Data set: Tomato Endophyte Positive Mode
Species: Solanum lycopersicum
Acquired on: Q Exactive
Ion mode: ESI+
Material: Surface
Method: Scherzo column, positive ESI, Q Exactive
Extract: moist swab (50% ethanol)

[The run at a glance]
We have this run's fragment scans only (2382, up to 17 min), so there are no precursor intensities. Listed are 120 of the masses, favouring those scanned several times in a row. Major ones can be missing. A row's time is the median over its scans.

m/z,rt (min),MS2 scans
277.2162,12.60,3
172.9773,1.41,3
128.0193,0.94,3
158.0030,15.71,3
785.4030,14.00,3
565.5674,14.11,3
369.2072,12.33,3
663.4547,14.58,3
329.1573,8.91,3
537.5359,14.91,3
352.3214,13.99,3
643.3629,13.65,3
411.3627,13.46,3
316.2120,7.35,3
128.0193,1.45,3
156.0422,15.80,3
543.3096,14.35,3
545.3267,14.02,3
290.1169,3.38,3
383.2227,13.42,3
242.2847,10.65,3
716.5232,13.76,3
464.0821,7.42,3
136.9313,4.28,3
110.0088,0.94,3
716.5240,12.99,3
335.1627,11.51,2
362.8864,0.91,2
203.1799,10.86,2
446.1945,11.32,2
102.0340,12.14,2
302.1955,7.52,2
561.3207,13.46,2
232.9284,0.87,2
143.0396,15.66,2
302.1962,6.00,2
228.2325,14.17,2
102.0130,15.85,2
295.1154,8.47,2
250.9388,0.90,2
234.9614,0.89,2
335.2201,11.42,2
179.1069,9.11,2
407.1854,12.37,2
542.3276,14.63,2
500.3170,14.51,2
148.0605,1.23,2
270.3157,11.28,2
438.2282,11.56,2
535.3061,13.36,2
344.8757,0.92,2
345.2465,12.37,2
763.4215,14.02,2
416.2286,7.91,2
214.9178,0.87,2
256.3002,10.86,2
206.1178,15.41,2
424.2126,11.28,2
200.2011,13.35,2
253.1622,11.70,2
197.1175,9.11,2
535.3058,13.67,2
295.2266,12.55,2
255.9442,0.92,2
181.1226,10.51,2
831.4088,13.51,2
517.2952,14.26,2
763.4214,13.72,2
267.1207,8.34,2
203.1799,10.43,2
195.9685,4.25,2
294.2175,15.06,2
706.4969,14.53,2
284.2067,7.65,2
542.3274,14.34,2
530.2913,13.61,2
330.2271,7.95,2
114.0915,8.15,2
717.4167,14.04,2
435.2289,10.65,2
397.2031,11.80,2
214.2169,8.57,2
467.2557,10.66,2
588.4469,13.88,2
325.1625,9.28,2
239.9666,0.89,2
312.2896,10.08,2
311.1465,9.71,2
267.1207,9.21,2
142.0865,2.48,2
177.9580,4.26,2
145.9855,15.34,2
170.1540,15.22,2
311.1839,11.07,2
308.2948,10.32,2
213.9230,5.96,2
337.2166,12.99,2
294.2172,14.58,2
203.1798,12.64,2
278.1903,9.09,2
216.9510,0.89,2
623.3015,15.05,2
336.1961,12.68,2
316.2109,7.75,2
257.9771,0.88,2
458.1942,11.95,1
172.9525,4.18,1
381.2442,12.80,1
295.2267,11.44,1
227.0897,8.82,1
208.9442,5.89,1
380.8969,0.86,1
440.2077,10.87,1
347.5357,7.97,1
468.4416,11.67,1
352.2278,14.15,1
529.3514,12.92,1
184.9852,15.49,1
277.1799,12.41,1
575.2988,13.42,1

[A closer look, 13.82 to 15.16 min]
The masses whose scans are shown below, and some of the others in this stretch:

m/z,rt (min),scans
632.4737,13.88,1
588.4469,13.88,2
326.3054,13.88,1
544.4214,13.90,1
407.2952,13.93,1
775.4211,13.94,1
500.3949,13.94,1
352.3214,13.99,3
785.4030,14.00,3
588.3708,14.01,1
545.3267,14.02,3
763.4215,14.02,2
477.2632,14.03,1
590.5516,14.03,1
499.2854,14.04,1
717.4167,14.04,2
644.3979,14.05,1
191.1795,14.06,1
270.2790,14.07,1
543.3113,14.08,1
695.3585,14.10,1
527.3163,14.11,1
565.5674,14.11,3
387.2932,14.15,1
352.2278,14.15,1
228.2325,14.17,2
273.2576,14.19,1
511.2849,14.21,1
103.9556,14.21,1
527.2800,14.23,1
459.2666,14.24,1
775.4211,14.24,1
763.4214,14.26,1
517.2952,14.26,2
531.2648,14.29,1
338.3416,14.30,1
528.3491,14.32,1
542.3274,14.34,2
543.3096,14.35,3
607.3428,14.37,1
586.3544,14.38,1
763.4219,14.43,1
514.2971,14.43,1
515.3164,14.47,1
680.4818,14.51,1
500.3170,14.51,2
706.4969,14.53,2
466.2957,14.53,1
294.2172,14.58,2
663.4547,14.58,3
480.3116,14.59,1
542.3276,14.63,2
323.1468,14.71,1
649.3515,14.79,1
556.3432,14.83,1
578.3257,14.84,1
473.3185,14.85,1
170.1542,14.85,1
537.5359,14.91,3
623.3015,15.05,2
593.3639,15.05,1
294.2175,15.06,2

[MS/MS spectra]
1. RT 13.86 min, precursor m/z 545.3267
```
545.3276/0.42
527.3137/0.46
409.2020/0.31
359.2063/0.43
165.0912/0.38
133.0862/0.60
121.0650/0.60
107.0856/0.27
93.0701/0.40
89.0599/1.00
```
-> Fragments with one fitting formula: 107.0856 C8H11+, 93.0701 C7H9+, 89.0599 C4H9O2+. Commonly read as 89.0599 (polyethylene glycol unit), though other structures fit.

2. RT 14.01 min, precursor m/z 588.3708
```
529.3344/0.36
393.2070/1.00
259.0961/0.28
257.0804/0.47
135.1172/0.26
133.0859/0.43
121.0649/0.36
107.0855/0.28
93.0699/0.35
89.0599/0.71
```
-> Fragments with one fitting formula: 135.1172 C10H15+, 107.0855 C8H11+, 93.0699 C7H9+, 89.0599 C4H9O2+. Commonly read as 89.0599 (polyethylene glycol unit), though other structures fit.

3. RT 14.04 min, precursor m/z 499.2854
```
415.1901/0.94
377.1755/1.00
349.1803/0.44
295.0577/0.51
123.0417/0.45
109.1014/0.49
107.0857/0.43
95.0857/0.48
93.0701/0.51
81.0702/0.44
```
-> Fragments with one fitting formula: 109.1014 C8H13+, 107.0857 C8H11+, 95.0857 C7H11+, 93.0701 C7H9+, 81.0702 C6H9+. Formula candidates: C33H39O4+ 0.48.

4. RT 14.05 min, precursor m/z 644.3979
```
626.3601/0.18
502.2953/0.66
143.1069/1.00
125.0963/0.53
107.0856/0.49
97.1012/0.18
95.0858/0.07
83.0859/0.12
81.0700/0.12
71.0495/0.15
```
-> Fragments with one fitting formula: 107.0856 C8H11+, 97.1012 C7H13+, 95.0858 C7H11+, 83.0859 C6H11+, 81.0700 C6H9+, 71.0495 C4H7O+. Formula candidates: C40H54NO6+ 0.08.

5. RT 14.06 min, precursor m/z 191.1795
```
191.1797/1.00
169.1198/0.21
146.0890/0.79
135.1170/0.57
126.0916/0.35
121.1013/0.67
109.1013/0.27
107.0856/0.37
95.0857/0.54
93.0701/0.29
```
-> The ion is C14H23+. Confidence 0.95.
Assigned peaks:
93.0701: C7H9+ (loss of C7H14)
95.0857: C7H11+ (loss of C7H12)
107.0856: C8H11+ (loss of C6H12)
109.1013: C8H13+ (loss of C6H10)
121.1013: C9H13+ (loss of C5H10)
135.1170: C10H15+ (loss of C4H8)
191.1797: precursor

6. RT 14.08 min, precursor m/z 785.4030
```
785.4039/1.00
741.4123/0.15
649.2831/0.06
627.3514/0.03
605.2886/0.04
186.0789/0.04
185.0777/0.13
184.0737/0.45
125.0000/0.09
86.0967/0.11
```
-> Precursor loses CO2 to 741.4123. Fragments with one fitting formula: 86.0967 C5H12N+.

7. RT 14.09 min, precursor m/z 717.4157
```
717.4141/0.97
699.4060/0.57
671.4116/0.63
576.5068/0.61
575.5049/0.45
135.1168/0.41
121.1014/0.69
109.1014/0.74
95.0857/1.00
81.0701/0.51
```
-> Precursor loses H2O to 699.4060, CH2O2 to 671.4116. Fragments with one fitting formula: 135.1168 C10H15+, 121.1014 C9H13+, 109.1014 C8H13+, 95.0857 C7H11+, 81.0701 C6H9+. Formula candidates: C47H57O6+ 0.49.

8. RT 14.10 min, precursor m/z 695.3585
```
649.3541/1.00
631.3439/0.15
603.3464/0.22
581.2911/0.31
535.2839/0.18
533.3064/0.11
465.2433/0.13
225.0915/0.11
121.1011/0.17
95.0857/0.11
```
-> Precursor loses CH2O2 to 649.3541, CH2O2 + H2O to 631.3439, C6H10O5 to 533.3064. Formula candidates: C43H51O8+ 0.70. Top candidate: [M+H]+ of C43H50O8. Under C43H51O8+: assigned ions: 649.3541 C42H49O6+, 631.3439 C42H47O5+, 603.3464 C41H47O4+, 581.2911 C37H41O6+, 535.2839 C36H39O4+, 533.3064 C37H41O3+, 465.2433 C32H33O3+, 225.0915 C15H13O2+, 121.1011 C9H13+, 95.0857 C7H11+.

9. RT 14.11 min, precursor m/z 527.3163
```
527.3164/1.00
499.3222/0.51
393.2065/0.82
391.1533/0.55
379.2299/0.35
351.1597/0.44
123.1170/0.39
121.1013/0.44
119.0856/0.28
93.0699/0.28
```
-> Precursor loses CO to 499.3222. Fragments with one fitting formula: 123.1170 C9H15+, 121.1013 C9H13+, 119.0856 C9H11+, 93.0699 C7H9+.

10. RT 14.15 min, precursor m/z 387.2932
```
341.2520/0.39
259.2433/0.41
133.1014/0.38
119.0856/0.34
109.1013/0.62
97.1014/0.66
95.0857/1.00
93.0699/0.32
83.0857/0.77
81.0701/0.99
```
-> Precursor loses C2H6O to 341.2520. Fragments with one fitting formula: 133.1014 C10H13+, 119.0856 C9H11+, 109.1013 C8H13+, 97.1014 C7H13+, 95.0857 C7H11+, 93.0699 C7H9+, 83.0857 C6H11+, 81.0701 C6H9+. Formula candidates: C22H43O3S+ 0.46.

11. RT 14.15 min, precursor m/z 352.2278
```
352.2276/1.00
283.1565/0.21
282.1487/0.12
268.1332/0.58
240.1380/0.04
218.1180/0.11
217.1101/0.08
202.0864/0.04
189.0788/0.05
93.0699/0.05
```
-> C23H30NO2+; most likely C23H29NO2 as [M+H]+. No structure assigned. Confidence 0.73.
Assigned peaks:
93.0699: C7H9+
202.0864: C12H12NO2+
217.1101: C13H15NO2+•
218.1180: C13H16NO2+
240.1380: C16H18NO+
268.1332: C17H18NO2+ (loss of C6H12)
282.1487: C18H20NO2+ (loss of C5H10)
283.1565: C18H21NO2+•
352.2276: precursor

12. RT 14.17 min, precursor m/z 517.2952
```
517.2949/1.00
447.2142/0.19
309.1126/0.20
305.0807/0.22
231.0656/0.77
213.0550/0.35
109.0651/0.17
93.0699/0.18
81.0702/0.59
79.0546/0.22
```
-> Tentative composition C33H41O5+. Confidence 0.59.
Assigned peaks:
79.0546: C6H7+
81.0702: C6H9+
93.0699: C7H9+
109.0651: C7H9O+
213.0550: C13H9O3+
231.0656: C13H11O4+
305.0807: C19H13O4+
309.1126: C19H17O4+
517.2949: precursor

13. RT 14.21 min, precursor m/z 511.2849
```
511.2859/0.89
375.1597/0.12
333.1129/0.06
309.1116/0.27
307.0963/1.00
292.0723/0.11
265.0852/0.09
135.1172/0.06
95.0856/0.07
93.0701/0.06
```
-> Fragments with one fitting formula: 135.1172 C10H15+, 95.0856 C7H11+, 93.0701 C7H9+. Formula candidates: C34H39O4+ 0.41.

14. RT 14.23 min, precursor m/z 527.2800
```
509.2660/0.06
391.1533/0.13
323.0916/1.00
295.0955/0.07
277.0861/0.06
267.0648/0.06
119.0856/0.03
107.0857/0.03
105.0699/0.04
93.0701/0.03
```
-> Formula candidates: C34H39O5+ 0.53; C26H43N2O7S+ 0.27. Under C34H39O5+: fragments: 391.1533 C24H23O5+, 323.0916 C19H15O5+, 295.0955 C18H15O4+, 277.0861 C18H13O3+, 267.0648 C16H11O4+.

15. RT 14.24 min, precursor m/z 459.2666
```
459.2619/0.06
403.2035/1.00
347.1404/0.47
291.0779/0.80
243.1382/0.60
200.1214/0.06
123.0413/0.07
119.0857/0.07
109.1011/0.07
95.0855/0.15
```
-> Tentative composition C27H40O4P+. Confidence 0.54.
Assigned peaks:
95.0855: C7H11+
109.1011: C8H13+
119.0857: C9H11+
291.0779: C15H16O4P+
347.1404: C19H24O4P+
403.2035: C23H32O4P+ (loss of C4H8)
459.2619: precursor

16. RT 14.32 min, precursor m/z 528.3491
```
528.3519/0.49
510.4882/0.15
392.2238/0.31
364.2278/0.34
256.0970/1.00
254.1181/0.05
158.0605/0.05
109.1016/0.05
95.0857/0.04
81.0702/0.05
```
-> Formula candidates: C35H46NO3+ 0.12.

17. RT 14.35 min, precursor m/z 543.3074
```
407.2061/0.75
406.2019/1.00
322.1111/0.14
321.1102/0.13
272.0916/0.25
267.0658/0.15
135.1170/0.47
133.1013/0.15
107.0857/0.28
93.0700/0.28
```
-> Fragments with one fitting formula: 135.1170 C10H15+, 133.1013 C10H13+, 107.0857 C8H11+, 93.0700 C7H9+. Formula candidates: C30H43N2O7+ 0.21.

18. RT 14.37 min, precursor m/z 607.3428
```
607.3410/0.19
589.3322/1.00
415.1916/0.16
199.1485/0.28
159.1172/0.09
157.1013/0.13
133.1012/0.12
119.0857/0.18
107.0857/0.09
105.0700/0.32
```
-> Precursor loses H2O to 589.3322. Formula candidates: C40H47O5+ 0.69; C28H51N2O12+ 0.20. Top candidate: [M+H]+ of C40H46O5. Under C40H47O5+: assigned ions: 589.3322 C40H45O4+, 415.1916 C27H27O4+, 199.1485 C15H19+, 159.1172 C12H15+, 157.1013 C12H13+, 133.1012 C10H13+, 119.0857 C9H11+, 107.0857 C8H11+, 105.0700 C8H9+.

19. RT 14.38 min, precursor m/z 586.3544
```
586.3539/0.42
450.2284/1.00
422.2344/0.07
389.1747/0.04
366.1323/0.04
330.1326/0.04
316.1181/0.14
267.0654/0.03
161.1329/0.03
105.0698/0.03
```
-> Formula candidates: C37H48NO5+ 0.26.

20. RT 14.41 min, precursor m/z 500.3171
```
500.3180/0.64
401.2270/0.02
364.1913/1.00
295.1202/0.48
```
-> Formula candidates: C33H42NO3+ 0.41.

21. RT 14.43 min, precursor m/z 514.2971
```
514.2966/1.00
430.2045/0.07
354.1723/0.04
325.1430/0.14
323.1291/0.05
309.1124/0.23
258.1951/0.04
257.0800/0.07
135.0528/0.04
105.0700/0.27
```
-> Fragments with one fitting formula: 105.0700 C8H9+. Formula candidates: C33H40NO4+ 0.26.

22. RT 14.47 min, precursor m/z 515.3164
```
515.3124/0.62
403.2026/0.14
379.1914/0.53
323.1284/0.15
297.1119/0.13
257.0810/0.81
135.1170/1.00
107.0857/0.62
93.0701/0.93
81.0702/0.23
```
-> Fragments with one fitting formula: 135.1170 C10H15+, 107.0857 C8H11+, 93.0701 C7H9+, 81.0702 C6H9+. Formula candidates: C26H47N2O6S+ 0.24.

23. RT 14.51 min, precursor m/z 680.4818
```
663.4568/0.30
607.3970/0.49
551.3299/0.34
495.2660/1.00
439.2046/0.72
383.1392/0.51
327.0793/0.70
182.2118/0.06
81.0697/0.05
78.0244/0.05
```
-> [M+NH4]+ of C42H63O4P, probably Tris(2,4-di-tert-butylphenyl)phosphate, CC(C)(C)c1ccc(OP(=O)(Oc2ccc(C(C)(C)C)cc2C(C)(C)C)Oc2ccc(C(C)(C)C)cc2C(C)(C)C)c(C(C)(C)C)c1. Confidence 0.83. Class: Organic phosphoric acids and derivatives.
Assigned peaks:
81.0697: C6H9+
383.1392: C22H24O4P+
439.2046: C26H32O4P+
495.2660: C30H40O4P+
551.3299: C34H48O4P+
663.4568: C42H64O4P+ (loss of NH3)
Possible structures for C42H63O4P [M+NH4]+ (probability):
Tris(2,4-di-tert-butylphenyl)phosphate, CC(C)(C)c1ccc(OP(=O)(Oc2ccc(C(C)(C)C)cc2C(C)(C)C)Oc2ccc(C(C)(C)C)cc2C(C)(C)C)c(C(C)(C)C)c1 (0.83)
other (0.17)

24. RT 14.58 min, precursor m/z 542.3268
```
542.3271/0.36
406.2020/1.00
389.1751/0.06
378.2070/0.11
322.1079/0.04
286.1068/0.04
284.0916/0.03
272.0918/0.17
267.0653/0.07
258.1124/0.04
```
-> Formula candidates: C35H44NO4+ 0.40.

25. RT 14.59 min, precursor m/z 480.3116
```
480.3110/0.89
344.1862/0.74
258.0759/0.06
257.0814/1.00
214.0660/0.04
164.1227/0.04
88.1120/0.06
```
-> Formula candidates: C30H42NO4+ 0.81. Top candidate: [M+H]+ of C30H41NO4. Under C30H42NO4+: assigned product ions: 344.1862 C20H26NO4+, 258.0759 C14H12NO4+, 257.0814 C15H13O4+, 88.1120 C5H14N+.

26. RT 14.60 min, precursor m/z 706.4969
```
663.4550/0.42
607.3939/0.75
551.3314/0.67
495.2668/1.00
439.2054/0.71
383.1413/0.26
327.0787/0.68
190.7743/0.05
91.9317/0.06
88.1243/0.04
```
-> Formula candidates: C44H69NO4P+ 0.09.

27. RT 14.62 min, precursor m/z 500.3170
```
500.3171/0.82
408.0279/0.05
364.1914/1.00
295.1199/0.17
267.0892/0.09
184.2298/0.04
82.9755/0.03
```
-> Formula candidates: C33H42NO3+ 0.32.

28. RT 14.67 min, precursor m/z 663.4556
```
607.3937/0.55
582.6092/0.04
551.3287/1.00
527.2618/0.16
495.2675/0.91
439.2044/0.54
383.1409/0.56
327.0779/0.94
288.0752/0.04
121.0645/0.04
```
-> Appears at about the same time as scan 23, and the two masses fit one molecule, C42H63O4P, as [M+NH4]+ there and [M+H]+ here. Without that clue: Precursor loses C4H8 to 607.3937. Formula candidates: C42H64O4P+ 0.39.

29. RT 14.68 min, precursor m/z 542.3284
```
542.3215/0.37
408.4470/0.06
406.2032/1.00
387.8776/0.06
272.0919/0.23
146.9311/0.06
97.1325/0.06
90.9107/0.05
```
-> Formula candidates: C35H44NO4+ 0.21.

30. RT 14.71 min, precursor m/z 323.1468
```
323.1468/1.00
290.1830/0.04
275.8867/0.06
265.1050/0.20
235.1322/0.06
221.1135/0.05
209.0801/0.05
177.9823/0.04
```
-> Tentative composition C15H24NaO6+. Confidence 0.75.
Assigned peaks:
265.1050: C12H18NaO5+ (loss of C3H6O)
323.1468: precursor

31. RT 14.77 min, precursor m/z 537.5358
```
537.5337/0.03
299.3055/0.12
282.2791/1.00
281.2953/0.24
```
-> Likely N-[2-(hexadecanoylamino)ethyl]hexadecanamide, CCCCCCCCCCCCCCCC(=O)NCCNC(=O)CCCCCCCCCCCCCCC or a close isomer (C34H68N2O2, [M+H]+). Confidence 0.73. Class: Fatty Acyls.
Assigned peaks:
281.2953: C18H37N2+
282.2791: C18H36NO+
299.3055: C18H39N2O+
537.5337: precursor

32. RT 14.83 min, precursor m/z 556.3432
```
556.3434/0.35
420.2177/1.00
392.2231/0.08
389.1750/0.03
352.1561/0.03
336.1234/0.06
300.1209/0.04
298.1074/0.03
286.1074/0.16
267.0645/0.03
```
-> Formula candidates: C36H46NO4+ 0.39.

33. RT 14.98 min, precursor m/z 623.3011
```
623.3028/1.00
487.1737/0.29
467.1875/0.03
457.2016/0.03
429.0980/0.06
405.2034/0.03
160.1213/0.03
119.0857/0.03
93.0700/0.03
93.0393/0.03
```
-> Fragments with one fitting formula: 119.0857 C9H11+, 93.0700 C7H9+.

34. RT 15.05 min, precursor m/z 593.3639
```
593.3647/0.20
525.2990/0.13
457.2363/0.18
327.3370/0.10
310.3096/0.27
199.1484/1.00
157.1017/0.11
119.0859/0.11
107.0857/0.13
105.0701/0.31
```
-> Fragments with one fitting formula: 157.1017 C12H13+, 119.0859 C9H11+, 107.0857 C8H11+, 105.0701 C8H9+. Formula candidates: C36H50KN4O+ 0.30.

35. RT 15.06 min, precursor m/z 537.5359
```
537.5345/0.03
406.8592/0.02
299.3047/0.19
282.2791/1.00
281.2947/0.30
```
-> Likely N-[2-(hexadecanoylamino)ethyl]hexadecanamide, CCCCCCCCCCCCCCCC(=O)NCCNC(=O)CCCCCCCCCCCCCCC or a close isomer (C34H68N2O2, [M+H]+). Confidence 0.73. Class: Fatty Acyls.
Assigned peaks:
281.2947: C18H37N2+
282.2791: C18H36NO+
299.3047: C18H39N2O+
537.5345: precursor

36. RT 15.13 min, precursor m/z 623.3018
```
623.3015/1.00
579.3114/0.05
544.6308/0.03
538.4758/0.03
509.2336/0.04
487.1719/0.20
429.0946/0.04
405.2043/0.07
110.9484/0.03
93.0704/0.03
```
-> Precursor loses CO2 to 579.3114. Fragments with one fitting formula: 93.0704 C7H9+.

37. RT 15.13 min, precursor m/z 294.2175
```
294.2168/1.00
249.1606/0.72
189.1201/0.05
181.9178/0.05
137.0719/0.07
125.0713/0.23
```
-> Precursor loses C2H7N to 249.1606. Formula candidates: C16H28N3O2+ 0.63. Top candidate: [M+H]+ of C16H27N3O2. Under C16H28N3O2+: fragments: 249.1606 C14H21N2O2+, 137.0719 C7H9N2O+, 125.0713 C6H9N2O+.

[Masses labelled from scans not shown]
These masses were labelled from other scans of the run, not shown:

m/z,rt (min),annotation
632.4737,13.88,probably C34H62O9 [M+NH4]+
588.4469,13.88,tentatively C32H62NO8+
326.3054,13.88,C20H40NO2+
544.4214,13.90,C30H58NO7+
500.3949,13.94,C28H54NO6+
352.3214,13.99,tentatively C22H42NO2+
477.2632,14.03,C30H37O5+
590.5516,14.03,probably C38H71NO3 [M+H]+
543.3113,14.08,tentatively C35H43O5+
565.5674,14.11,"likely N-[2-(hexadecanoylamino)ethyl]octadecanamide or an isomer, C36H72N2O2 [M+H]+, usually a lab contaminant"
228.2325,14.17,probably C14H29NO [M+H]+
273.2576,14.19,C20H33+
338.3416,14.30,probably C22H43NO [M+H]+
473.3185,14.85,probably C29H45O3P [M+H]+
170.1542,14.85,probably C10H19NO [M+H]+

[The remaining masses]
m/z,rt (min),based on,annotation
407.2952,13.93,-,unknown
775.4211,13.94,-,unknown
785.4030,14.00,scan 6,unknown
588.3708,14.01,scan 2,unknown
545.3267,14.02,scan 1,unknown
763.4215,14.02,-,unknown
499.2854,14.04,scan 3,unknown
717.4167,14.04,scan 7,unknown
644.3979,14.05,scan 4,unknown
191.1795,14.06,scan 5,C14H23+
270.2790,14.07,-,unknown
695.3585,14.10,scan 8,unknown
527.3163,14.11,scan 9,unknown
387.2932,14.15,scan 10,unknown
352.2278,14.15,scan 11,probably C23H29NO2 [M+H]+
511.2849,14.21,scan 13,unknown
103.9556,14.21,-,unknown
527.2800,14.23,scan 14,unknown
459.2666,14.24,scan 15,tentatively C27H40O4P+
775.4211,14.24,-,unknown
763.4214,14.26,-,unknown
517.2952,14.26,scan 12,tentatively C33H41O5+
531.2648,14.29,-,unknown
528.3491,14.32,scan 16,unknown
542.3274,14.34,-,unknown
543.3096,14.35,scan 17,unknown
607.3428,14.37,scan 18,unknown
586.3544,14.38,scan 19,unknown
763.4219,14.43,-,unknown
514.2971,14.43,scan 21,unknown
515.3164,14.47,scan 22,unknown
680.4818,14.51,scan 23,"likely Tris(2,4-di-tert-butylphenyl)phosphate, C42H63O4P [M+NH4]+, usually a lab contaminant"
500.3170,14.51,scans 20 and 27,unknown
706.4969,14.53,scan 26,unknown
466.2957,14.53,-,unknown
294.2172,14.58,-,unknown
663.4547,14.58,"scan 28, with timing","probably [M+H]+ of the molecule that gives 680.4818 (likely Tris(2,4-di-tert-butylphenyl)phosphate), usually a lab contaminant"
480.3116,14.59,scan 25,unknown
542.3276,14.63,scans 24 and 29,unknown
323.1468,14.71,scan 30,tentatively C15H24NaO6+
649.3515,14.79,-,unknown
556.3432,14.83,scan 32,unknown
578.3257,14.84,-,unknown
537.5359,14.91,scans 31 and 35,"likely N-[2-(hexadecanoylamino)ethyl]hexadecanamide or an isomer, C34H68N2O2 [M+H]+, usually a lab contaminant"
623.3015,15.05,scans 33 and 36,unknown
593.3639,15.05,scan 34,unknown
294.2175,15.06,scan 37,unknown

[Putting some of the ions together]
- At 14.51 min, 2 masses probably come from one molecule, likely Tris(2,4-di-tert-butylphenyl)phosphate (C42H63O4P), usually a lab contaminant: 680.4818 [M+NH4]+ and 663.4547 [M+H]+.